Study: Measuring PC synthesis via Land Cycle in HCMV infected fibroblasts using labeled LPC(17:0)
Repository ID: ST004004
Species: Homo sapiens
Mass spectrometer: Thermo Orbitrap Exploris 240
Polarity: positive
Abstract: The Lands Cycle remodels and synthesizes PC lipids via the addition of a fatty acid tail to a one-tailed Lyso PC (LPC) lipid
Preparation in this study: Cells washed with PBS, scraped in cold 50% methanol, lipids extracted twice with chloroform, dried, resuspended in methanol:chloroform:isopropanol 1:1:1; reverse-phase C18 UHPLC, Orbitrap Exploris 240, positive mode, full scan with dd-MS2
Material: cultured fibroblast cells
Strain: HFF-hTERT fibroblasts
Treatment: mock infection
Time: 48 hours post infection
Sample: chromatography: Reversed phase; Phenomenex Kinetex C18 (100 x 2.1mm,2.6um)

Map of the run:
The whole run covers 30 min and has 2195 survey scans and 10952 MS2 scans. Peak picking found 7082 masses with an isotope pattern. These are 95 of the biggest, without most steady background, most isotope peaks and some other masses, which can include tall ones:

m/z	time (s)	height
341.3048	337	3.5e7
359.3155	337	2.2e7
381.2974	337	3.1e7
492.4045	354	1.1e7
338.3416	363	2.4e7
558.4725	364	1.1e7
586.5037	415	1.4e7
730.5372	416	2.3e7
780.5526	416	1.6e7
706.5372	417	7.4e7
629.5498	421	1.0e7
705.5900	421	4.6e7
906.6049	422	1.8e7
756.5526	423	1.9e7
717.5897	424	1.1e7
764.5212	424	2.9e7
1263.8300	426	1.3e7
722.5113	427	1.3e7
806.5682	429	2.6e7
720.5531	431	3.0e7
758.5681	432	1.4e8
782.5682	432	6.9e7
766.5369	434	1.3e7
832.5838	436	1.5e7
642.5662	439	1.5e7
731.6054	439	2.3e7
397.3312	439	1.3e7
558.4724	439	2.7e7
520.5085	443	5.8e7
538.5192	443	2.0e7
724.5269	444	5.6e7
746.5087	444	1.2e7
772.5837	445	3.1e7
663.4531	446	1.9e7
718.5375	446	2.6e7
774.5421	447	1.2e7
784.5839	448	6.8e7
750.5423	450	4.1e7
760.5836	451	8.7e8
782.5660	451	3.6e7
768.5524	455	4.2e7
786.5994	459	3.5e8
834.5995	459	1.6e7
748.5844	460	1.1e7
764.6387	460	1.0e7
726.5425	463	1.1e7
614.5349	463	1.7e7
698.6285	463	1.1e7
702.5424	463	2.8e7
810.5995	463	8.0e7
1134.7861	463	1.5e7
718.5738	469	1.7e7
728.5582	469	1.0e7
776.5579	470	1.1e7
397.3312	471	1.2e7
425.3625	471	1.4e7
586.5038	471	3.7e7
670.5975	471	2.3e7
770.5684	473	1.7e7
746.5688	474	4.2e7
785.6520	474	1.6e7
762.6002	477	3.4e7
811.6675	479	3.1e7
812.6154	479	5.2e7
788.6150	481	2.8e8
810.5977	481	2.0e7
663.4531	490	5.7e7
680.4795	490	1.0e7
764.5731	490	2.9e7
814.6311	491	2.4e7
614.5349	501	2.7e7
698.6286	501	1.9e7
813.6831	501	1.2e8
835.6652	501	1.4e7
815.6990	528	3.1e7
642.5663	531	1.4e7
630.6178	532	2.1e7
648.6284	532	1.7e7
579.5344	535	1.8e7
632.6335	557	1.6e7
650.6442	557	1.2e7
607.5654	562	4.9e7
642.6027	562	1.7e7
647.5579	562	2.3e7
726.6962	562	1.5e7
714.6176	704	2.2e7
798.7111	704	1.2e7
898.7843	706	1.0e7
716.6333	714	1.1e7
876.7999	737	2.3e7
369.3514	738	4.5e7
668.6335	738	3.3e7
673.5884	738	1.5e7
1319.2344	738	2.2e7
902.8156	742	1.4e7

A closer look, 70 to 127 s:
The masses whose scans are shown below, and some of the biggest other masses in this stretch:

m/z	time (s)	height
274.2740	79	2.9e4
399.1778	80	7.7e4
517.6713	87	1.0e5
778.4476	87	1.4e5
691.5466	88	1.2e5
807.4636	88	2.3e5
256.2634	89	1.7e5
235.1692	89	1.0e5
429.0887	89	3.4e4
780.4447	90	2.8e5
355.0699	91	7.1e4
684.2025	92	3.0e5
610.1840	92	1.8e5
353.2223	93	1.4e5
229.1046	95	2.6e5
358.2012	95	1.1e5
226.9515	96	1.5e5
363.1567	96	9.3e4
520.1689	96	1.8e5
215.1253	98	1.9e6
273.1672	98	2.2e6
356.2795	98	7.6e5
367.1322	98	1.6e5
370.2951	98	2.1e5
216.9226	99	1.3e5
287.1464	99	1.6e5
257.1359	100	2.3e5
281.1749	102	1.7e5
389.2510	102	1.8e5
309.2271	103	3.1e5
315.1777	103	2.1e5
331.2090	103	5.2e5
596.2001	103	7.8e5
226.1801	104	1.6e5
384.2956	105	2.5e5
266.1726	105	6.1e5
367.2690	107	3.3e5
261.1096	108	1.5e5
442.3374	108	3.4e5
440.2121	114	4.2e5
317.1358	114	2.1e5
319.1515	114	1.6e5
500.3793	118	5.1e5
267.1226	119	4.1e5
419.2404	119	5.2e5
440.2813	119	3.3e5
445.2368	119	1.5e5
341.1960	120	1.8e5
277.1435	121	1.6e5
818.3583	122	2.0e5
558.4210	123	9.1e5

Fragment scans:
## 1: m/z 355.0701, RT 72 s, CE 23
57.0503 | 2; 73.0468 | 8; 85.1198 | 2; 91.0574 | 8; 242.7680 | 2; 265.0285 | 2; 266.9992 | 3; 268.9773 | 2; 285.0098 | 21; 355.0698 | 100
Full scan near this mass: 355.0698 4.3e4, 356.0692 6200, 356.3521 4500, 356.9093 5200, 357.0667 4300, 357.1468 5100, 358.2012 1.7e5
Reads as siloxane background ion. Confidence 0.95.

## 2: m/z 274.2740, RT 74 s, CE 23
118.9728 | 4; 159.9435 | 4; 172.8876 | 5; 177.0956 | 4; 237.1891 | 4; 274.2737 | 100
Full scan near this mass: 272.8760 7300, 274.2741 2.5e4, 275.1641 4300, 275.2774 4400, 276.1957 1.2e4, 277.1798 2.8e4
Ion formula probably C16H36NO2+.

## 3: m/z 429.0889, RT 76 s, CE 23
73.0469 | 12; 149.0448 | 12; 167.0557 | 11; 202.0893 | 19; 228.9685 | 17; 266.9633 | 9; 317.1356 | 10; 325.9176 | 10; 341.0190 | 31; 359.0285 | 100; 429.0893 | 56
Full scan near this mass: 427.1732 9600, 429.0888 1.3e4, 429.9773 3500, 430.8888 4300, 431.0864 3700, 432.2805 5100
Reads as siloxane background ion. Confidence 0.95.

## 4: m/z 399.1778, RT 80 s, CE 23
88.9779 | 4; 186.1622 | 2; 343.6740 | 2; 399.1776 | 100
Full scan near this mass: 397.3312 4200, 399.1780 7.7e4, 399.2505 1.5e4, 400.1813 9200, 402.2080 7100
Ion formula probably C21H28NaO6+. This ion alone may not settle the call.

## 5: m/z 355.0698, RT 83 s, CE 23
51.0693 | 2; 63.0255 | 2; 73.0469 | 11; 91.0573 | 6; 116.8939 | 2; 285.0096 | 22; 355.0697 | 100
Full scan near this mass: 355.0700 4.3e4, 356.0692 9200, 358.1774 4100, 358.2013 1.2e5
Reads as siloxane background ion. Confidence 0.95.

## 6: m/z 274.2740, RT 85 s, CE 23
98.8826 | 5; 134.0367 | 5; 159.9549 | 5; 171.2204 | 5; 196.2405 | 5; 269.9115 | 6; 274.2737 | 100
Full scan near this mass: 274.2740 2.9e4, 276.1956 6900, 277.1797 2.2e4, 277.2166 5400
Ion formula probably C16H36NO2+. This scan alone may not settle the call.

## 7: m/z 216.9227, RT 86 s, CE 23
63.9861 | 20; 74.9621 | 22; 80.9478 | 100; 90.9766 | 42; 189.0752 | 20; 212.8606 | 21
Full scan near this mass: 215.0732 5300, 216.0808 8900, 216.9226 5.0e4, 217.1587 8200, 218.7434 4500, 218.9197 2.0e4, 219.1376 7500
Reads as inorganic or metal-containing ion. Confidence 0.80.

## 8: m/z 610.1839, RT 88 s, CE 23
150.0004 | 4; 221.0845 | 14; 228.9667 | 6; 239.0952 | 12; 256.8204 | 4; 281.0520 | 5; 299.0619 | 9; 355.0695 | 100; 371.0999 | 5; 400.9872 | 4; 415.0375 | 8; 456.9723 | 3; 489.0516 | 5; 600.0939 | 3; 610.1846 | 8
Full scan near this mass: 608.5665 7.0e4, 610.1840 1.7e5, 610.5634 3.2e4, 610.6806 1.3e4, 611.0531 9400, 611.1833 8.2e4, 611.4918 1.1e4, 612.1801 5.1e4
Reads as siloxane background ion. Confidence 0.95.

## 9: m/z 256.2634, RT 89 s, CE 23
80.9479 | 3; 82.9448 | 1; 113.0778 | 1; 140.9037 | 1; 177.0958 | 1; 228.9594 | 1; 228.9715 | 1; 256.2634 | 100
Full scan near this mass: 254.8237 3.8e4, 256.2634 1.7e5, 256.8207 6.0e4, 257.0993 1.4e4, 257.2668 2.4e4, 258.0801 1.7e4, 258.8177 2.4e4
Ion formula probably C16H34NO+. This ion alone may not settle the call.

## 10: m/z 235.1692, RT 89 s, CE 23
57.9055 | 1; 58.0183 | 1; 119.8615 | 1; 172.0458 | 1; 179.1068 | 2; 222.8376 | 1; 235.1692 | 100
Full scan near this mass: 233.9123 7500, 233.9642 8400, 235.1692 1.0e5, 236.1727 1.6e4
Ion formula probably C15H23O2+.

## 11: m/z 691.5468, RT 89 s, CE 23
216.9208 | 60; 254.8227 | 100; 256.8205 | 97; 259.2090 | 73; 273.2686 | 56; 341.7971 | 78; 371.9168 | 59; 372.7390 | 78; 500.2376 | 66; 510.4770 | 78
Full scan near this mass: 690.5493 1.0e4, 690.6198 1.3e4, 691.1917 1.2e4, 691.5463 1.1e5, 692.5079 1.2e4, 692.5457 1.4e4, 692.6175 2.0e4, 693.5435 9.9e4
Reads as inorganic or metal-containing ion. Confidence 0.65.

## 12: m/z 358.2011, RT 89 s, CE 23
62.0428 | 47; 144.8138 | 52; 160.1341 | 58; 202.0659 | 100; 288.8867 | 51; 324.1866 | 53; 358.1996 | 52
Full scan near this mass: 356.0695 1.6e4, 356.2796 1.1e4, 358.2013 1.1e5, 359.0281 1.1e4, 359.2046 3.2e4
Ion formula probably C21H28NO4+. This scan alone may not settle the call.

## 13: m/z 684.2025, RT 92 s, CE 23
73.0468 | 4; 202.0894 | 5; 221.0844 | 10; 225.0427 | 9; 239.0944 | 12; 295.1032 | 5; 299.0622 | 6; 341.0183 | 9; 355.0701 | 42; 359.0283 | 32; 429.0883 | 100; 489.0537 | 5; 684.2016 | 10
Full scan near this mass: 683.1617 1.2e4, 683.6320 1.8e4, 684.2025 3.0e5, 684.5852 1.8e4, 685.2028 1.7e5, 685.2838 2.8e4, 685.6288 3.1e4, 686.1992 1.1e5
Reads as siloxane background ion. Confidence 0.95.

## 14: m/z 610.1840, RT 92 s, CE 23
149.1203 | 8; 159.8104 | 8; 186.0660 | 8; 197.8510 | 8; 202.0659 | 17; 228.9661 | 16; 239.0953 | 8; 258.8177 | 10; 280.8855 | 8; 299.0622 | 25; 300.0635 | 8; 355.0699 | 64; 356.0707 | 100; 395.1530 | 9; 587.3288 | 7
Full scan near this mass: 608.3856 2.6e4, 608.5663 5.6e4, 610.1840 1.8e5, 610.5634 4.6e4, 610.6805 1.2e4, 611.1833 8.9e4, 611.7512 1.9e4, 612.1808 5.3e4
Reads as siloxane background ion. Confidence 0.95.

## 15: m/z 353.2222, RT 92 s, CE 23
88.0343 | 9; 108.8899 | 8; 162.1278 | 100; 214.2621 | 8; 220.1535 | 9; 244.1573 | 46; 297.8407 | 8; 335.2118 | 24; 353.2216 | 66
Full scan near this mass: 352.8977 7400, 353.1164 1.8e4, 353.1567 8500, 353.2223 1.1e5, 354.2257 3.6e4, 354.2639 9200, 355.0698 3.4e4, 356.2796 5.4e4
The ion is C22H29N2O2+. Confidence 1.00. Likely class: Oxazinanes.
Assigned peaks: 353.2216 = C22H29N2O2+ (precursor) | 335.2118 = C22H27N2O+ (loss of H2O) | 244.1573 = C15H20N2O+• | 162.1278 = C11H16N+

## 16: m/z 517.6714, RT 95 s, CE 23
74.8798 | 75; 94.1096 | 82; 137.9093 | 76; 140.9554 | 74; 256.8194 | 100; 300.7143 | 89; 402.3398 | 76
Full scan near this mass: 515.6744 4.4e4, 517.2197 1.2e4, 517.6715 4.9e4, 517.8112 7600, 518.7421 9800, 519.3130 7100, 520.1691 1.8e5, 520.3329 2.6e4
Reads as inorganic or metal-containing ion. Confidence 0.65.

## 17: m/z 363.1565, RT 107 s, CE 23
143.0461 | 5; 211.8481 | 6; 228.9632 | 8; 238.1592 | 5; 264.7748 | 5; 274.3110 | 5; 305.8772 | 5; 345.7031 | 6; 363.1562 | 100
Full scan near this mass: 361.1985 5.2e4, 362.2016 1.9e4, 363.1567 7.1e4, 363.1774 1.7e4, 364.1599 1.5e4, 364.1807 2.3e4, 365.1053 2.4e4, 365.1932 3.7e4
Ion formula probably C21H24NaO4+. This ion alone may not settle the call.

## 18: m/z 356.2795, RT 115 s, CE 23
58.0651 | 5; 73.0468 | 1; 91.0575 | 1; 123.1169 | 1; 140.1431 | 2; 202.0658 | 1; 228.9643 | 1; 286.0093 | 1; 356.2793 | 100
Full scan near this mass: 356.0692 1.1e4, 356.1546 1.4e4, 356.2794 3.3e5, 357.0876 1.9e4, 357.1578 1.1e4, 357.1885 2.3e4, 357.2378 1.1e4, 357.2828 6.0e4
C20H38NO4+; most likely C20H37NO4 as [M+H]+. No structure assigned. Confidence 0.91. Likely class: Fatty Acyls.
Assigned peaks: 356.2793 = C20H38NO4+ (precursor) | 140.1431 = C9H18N+ | 123.1169 = C9H15+ | 58.0651 = C3H8N+

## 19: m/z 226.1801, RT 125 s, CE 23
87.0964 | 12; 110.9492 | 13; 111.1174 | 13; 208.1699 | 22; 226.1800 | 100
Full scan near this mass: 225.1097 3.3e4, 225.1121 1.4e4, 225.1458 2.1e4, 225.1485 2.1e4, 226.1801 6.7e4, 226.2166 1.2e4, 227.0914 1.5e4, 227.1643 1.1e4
The ion is C13H24NO2+. Confidence 0.95.
Assigned peaks: 226.1800 = C13H24NO2+ (precursor) | 208.1699 = C13H22NO+ (loss of H2O) | 111.1174 = C8H15+

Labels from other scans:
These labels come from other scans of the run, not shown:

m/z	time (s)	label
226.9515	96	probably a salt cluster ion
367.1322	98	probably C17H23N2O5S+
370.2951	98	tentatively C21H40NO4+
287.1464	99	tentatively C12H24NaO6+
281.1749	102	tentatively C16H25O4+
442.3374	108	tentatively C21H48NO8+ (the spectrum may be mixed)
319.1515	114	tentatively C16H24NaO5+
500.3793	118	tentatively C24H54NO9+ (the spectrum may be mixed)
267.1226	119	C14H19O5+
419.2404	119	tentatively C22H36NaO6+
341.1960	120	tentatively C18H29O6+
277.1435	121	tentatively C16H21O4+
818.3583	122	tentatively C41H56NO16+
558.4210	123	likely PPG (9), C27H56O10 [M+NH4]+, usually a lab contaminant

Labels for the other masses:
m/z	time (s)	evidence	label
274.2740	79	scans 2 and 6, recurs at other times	tentatively C16H36NO2+ (perhaps background, or a peak's tail)
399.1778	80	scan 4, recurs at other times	tentatively C21H28NaO6+ (perhaps background, or a peak's tail)
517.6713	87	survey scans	probably an isotope peak of 515.6741
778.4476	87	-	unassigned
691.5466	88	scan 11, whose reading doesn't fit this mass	unassigned
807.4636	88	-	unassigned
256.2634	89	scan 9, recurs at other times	tentatively C16H34NO+ (perhaps background, or a peak's tail)
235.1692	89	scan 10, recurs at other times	tentatively C15H23O2+ (perhaps background, or a peak's tail)
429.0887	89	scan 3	probably a siloxane background ion
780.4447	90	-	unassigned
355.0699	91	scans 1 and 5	probably a siloxane background ion
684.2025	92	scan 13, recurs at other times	probably a siloxane background ion (perhaps background, or a peak's tail)
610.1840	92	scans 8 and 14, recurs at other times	probably a siloxane background ion (perhaps background, or a peak's tail)
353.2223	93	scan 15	C22H29N2O2+
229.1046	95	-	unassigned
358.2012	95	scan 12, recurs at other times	tentatively C21H28NO4+ (perhaps background, or a peak's tail)
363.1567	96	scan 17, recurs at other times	tentatively C21H24NaO4+ (perhaps background, or a peak's tail)
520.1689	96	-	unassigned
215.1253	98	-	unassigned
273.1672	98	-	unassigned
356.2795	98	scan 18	probably C20H37NO4 [M+H]+
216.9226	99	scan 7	probably an inorganic or metal-containing ion
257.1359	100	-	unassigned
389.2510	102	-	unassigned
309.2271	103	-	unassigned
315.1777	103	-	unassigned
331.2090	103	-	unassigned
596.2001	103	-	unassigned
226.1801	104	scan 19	C13H24NO2+
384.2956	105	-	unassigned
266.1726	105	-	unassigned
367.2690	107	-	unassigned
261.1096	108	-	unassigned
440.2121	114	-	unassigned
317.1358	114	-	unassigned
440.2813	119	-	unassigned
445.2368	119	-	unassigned